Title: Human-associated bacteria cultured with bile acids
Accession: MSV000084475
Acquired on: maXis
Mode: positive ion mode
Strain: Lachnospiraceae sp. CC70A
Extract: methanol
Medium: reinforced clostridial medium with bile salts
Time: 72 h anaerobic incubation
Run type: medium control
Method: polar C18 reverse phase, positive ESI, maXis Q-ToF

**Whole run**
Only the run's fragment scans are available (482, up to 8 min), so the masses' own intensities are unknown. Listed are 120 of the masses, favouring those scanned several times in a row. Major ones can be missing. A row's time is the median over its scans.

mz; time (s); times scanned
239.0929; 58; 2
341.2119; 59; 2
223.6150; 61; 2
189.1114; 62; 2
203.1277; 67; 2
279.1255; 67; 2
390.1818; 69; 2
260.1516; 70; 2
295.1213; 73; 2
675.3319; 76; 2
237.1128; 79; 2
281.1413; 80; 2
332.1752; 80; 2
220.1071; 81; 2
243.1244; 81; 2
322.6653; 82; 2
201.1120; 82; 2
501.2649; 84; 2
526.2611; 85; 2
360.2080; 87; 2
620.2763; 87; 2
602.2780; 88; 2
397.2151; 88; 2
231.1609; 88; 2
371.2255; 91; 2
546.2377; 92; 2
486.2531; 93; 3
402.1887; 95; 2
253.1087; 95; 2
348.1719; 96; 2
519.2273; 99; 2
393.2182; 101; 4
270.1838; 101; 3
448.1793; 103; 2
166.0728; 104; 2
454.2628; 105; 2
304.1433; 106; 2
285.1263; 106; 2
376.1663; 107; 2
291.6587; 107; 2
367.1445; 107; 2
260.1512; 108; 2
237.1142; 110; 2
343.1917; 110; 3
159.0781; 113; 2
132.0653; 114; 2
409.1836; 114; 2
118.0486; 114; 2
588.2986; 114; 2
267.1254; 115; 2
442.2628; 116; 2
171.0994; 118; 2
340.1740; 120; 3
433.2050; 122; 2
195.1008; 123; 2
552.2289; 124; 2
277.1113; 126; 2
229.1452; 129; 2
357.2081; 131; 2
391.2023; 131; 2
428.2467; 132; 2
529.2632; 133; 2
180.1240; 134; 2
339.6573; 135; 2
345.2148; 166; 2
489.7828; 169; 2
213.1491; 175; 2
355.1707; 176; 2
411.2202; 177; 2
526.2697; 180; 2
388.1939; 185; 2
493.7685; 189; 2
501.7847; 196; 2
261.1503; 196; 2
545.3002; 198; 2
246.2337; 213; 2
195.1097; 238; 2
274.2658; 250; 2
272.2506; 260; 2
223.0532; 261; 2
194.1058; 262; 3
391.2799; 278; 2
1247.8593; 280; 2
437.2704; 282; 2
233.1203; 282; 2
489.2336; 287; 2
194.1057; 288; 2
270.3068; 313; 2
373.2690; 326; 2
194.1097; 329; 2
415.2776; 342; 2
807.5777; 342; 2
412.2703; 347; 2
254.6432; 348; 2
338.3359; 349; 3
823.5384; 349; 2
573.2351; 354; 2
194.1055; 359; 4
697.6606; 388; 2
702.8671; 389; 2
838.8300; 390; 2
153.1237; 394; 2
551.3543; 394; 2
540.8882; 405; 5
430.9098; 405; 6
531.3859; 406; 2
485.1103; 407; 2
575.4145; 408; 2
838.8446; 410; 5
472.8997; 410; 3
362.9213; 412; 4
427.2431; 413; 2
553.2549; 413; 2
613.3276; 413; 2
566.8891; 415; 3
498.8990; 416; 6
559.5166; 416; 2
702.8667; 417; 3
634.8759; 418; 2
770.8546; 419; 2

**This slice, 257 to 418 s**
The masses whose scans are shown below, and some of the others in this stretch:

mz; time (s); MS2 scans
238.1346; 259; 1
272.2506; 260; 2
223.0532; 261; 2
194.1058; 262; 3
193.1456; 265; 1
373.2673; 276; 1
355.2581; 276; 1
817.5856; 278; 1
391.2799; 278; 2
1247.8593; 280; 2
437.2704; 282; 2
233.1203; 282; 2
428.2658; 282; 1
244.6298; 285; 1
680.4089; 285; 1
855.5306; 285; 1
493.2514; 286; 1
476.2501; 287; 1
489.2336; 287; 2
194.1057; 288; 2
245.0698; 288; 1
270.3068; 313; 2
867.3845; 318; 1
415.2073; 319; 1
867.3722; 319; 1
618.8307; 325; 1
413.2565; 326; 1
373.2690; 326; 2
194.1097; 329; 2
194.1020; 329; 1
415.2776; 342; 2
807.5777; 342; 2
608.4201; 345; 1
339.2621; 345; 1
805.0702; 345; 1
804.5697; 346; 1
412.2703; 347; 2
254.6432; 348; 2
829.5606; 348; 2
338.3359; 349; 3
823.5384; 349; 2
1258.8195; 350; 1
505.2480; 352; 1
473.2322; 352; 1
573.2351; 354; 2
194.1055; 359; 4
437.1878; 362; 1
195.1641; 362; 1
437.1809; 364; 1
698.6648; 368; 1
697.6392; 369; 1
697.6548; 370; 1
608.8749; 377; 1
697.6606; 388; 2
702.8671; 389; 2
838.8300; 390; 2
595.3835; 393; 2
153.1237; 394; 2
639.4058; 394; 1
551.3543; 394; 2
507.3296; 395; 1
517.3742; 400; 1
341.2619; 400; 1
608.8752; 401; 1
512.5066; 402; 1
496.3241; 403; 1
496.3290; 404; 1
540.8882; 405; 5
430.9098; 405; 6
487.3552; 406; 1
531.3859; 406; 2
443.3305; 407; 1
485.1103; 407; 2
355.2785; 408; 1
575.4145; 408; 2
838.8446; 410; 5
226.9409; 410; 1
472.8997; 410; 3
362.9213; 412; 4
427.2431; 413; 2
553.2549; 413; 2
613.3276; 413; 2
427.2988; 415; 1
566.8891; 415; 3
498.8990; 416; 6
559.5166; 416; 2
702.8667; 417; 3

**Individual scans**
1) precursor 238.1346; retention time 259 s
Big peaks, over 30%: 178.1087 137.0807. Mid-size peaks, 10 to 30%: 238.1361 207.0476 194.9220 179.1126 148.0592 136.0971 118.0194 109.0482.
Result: No confident formula. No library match.

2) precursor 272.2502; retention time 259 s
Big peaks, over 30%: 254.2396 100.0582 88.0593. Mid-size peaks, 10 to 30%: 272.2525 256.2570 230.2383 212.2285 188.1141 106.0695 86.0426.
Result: Precursor loses H2O to 254.2396, C2H2O to 230.2383, C2H4O2 to 212.2285. No confident formula. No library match.

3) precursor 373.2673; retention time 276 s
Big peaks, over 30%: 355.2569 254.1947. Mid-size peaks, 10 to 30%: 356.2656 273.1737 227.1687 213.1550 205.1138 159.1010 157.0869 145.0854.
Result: Precursor loses H2O to 355.2569. No confident formula. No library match.

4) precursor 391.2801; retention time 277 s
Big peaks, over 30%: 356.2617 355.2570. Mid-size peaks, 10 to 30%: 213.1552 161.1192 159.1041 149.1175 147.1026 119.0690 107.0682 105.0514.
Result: Small ions: 149.1175 C7H17O3+. No confident formula. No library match.

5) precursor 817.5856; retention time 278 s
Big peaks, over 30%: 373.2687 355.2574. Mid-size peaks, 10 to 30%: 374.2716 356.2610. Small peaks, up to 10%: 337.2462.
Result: Ion formula probably C48H81O10+. This ion alone may not settle the call. Some main peaks are unassigned, so the spectrum may be mixed.

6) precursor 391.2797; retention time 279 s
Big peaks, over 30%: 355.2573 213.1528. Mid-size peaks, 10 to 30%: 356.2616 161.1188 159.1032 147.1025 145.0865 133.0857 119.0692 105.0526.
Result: Precursor loses 2 H2O to 355.2573. Small ions: 147.1025 C7H15O3+, 145.0865 C7H13O3+. No confident formula. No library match.

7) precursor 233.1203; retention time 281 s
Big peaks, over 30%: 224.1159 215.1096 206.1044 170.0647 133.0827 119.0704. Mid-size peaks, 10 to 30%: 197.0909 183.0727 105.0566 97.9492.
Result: Precursor loses H2O to 215.1096. Small ions: 119.0704 C5H11O3+. No confident formula. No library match.

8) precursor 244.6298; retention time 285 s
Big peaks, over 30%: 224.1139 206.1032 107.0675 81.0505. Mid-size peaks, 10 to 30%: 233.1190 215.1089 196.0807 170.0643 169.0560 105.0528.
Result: No confident formula. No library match.

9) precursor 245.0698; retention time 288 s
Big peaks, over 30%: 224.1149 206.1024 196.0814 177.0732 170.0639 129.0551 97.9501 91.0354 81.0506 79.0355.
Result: Small ions: 129.0551 C6H9O3+. No confident formula. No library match.

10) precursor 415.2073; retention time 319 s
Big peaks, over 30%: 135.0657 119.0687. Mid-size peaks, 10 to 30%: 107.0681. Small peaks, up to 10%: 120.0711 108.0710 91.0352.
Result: Ion formula probably C22H32NaO6+. This scan alone may not settle the call.

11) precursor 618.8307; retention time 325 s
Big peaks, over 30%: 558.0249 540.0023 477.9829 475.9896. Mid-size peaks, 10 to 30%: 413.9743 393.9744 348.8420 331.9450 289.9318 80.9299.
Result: Likely inorganic or metal-containing ion.

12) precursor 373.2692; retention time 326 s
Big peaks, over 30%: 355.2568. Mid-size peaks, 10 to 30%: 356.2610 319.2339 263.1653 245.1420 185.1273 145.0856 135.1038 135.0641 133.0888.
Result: Ion formula probably C19H37N2O5+.

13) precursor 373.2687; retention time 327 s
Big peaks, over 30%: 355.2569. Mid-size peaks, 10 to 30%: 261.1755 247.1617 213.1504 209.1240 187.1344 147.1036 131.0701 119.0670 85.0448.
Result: Ion formula probably C19H37N2O5+.

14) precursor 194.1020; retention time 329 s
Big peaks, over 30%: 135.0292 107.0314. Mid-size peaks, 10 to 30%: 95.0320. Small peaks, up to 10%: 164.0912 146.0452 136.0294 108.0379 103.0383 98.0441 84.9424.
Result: Precursor loses C3H9N to 135.0292. Small ions: 103.0383 C4H7O3+. No confident formula. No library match.

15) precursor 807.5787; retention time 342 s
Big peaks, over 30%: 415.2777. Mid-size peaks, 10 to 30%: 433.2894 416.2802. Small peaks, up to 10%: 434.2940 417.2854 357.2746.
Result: Ion formula probably C48H80NaO8+. This scan alone may not settle the call. Some main peaks are unassigned, so the spectrum may be mixed.

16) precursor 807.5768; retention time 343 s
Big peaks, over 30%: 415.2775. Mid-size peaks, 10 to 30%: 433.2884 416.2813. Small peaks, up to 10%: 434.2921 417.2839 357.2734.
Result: Ion formula probably C48H80NaO8+. This scan alone may not settle the call. Some main peaks are unassigned, so the spectrum may be mixed.

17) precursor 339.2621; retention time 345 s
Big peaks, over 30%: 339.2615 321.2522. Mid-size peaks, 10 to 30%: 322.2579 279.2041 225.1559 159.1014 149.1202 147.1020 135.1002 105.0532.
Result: Precursor loses H2O to 321.2522. Small ions: 147.1020 C7H15O3+. No confident formula. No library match.

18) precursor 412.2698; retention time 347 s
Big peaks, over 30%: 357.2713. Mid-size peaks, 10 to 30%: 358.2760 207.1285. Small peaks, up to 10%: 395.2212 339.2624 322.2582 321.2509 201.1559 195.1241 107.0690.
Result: Ion formula probably C22H38NO6+. This scan alone may not settle the call. Some main peaks are unassigned, so the spectrum may be mixed.

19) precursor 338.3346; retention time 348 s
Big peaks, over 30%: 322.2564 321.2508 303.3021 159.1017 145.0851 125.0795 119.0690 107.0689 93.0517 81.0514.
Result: No confident formula. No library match.

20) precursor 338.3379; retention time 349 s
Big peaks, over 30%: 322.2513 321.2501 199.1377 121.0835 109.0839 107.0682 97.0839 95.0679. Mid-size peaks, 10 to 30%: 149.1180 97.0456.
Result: No confident formula. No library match.

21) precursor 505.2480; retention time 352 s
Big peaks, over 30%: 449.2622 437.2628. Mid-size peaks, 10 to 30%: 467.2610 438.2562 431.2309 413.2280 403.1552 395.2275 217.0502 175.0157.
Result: Ion formula probably C25H37N4O5S+. This scan alone may not settle the call. Some main peaks are unassigned, so the spectrum may be mixed.

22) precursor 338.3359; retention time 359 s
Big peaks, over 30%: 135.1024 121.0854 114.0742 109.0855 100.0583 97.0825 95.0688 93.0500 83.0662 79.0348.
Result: Small ions: 135.1024 C6H15O3+, 121.0854 C5H13O3+. No confident formula. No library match.

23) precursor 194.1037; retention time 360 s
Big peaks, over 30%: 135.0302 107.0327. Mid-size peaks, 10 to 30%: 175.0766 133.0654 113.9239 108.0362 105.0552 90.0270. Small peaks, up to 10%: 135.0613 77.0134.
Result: Precursor loses C3H9N to 135.0302. Small ions: 105.0552 C4H9O3+. No confident formula. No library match.

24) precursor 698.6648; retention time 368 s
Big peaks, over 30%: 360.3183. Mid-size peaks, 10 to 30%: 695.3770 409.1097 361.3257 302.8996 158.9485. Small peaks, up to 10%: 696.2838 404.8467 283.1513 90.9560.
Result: Ion formula probably C43H88NO5+. This scan alone may not settle the call. Some main peaks are unassigned, so the spectrum may be mixed.

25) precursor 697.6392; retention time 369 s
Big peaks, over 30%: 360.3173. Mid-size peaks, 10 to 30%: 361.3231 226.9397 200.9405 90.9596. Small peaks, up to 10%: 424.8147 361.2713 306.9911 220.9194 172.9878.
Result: Likely inorganic or metal-containing ion.

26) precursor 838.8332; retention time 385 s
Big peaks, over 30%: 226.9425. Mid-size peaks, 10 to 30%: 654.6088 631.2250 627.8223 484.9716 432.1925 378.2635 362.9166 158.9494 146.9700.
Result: Likely salt cluster ion. This scan alone may not settle the call.

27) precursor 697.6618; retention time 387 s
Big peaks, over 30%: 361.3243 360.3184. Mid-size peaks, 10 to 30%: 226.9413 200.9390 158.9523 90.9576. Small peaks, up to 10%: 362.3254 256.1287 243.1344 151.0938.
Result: Ion formula probably C44H86N2NaO2+. This scan alone may not settle the call. Some main peaks are unassigned, so the spectrum may be mixed.

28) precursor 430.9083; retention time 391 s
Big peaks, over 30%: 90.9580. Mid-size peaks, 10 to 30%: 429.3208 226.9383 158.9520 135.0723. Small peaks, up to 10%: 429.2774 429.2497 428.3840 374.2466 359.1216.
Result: Likely inorganic or metal-containing ion.

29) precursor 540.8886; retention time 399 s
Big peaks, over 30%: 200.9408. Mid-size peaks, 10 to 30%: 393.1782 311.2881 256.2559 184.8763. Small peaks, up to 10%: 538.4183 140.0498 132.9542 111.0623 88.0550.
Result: Likely inorganic or metal-containing ion. This scan alone may not settle the call.

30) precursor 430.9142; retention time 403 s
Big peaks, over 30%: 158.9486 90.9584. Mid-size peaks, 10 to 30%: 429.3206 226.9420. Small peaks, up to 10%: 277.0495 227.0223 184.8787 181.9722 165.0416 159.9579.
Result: Likely salt cluster ion.

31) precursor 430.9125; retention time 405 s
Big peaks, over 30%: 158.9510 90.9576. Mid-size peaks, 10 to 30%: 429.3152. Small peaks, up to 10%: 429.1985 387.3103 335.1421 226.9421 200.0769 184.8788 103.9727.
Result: Likely salt cluster ion.

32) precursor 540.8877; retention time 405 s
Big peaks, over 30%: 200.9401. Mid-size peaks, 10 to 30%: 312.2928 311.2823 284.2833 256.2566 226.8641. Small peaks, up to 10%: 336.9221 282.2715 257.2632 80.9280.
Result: Likely inorganic or metal-containing ion. This scan alone may not settle the call.

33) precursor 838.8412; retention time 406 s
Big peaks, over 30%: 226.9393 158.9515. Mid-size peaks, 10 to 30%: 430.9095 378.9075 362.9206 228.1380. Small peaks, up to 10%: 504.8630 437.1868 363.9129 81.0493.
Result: Likely salt cluster ion. This scan alone may not settle the call.

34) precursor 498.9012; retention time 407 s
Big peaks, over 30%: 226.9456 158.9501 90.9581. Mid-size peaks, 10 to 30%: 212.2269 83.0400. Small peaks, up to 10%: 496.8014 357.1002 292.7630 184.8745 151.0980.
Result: Likely salt cluster ion.

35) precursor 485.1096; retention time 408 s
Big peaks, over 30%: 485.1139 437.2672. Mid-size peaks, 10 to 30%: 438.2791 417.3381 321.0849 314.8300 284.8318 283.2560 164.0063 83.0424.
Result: Ion formula probably C23H21F3N2NaO3S+. This ion alone may not settle the call. Some main peaks are unassigned, so the spectrum may be mixed.

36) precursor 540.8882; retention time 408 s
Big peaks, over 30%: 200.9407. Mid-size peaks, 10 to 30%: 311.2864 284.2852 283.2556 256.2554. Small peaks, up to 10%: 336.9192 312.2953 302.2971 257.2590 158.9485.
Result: Likely inorganic or metal-containing ion. This scan alone may not settle the call.

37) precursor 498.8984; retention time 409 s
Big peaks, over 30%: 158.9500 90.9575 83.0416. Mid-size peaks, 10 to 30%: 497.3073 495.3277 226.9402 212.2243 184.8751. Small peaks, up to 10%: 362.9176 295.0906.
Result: Likely salt cluster ion.

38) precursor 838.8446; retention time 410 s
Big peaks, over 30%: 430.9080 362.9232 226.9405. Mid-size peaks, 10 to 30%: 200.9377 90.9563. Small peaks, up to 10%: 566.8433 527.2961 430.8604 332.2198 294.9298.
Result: Probably not a sample metabolite as such: salt cluster ion, C12H12O24Na13+. This scan alone may not settle the call.

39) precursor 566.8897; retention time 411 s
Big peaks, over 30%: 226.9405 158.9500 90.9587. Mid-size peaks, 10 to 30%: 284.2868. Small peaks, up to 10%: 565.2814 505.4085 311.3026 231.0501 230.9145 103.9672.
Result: Likely salt cluster ion.

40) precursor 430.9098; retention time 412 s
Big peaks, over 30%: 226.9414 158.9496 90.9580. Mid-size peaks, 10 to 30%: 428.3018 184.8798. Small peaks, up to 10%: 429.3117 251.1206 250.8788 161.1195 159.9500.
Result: Likely salt cluster ion.

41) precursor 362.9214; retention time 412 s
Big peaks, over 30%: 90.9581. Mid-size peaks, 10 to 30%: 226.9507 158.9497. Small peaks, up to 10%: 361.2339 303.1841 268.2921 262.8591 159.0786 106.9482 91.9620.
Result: Likely inorganic or metal-containing ion.

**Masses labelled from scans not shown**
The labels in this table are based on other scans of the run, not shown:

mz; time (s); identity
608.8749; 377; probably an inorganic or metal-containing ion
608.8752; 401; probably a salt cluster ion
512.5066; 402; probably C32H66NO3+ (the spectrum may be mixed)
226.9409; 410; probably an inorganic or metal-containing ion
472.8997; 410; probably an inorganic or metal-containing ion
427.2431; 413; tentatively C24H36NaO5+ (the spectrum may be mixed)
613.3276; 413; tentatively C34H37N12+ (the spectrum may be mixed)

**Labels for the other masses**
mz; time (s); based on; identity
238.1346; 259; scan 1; unknown
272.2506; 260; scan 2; unknown
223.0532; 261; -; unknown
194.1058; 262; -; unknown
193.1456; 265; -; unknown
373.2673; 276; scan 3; unknown
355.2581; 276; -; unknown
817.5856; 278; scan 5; tentatively C48H81O10+ (the spectrum may be mixed)
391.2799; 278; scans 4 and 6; unknown
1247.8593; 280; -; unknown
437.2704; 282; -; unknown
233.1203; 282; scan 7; unknown
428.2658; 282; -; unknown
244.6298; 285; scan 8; unknown
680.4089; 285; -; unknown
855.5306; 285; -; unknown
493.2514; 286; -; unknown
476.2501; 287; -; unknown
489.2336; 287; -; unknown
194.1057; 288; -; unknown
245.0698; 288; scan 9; unknown
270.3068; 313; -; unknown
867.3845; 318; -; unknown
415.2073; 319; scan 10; tentatively C22H32NaO6+
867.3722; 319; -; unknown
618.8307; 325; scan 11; probably an inorganic or metal-containing ion
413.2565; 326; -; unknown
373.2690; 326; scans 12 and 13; tentatively C19H37N2O5+
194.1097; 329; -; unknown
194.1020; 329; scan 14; unknown
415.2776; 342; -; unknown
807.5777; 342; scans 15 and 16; tentatively C48H80NaO8+ (the spectrum may be mixed)
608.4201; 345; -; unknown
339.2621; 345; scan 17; unknown
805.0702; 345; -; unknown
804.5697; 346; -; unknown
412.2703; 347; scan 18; tentatively C22H38NO6+ (the spectrum may be mixed)
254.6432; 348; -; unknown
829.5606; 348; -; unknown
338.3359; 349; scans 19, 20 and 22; unknown
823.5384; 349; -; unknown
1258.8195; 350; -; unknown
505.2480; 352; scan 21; tentatively C25H37N4O5S+ (the spectrum may be mixed)
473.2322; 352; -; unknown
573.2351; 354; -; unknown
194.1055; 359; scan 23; unknown
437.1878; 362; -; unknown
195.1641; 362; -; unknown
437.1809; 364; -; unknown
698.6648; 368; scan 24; tentatively C43H88NO5+ (the spectrum may be mixed)
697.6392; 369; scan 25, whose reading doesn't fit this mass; unknown
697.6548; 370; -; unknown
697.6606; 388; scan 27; tentatively C44H86N2NaO2+ (the spectrum may be mixed)
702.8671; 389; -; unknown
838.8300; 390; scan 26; probably a salt cluster ion
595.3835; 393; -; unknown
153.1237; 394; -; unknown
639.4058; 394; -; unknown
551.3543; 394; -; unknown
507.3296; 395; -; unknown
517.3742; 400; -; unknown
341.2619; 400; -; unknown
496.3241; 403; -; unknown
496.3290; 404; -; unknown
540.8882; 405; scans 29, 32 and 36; probably an inorganic or metal-containing ion
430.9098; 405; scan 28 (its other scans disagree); probably an inorganic or metal-containing ion
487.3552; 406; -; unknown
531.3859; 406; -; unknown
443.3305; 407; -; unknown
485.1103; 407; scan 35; tentatively C23H21F3N2NaO3S+ (the spectrum may be mixed)
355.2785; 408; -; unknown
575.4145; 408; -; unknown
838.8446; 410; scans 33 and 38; probably a salt cluster ion
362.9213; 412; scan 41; probably an inorganic or metal-containing ion
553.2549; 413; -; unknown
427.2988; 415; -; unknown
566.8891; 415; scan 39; probably a salt cluster ion
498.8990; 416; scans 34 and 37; probably a salt cluster ion
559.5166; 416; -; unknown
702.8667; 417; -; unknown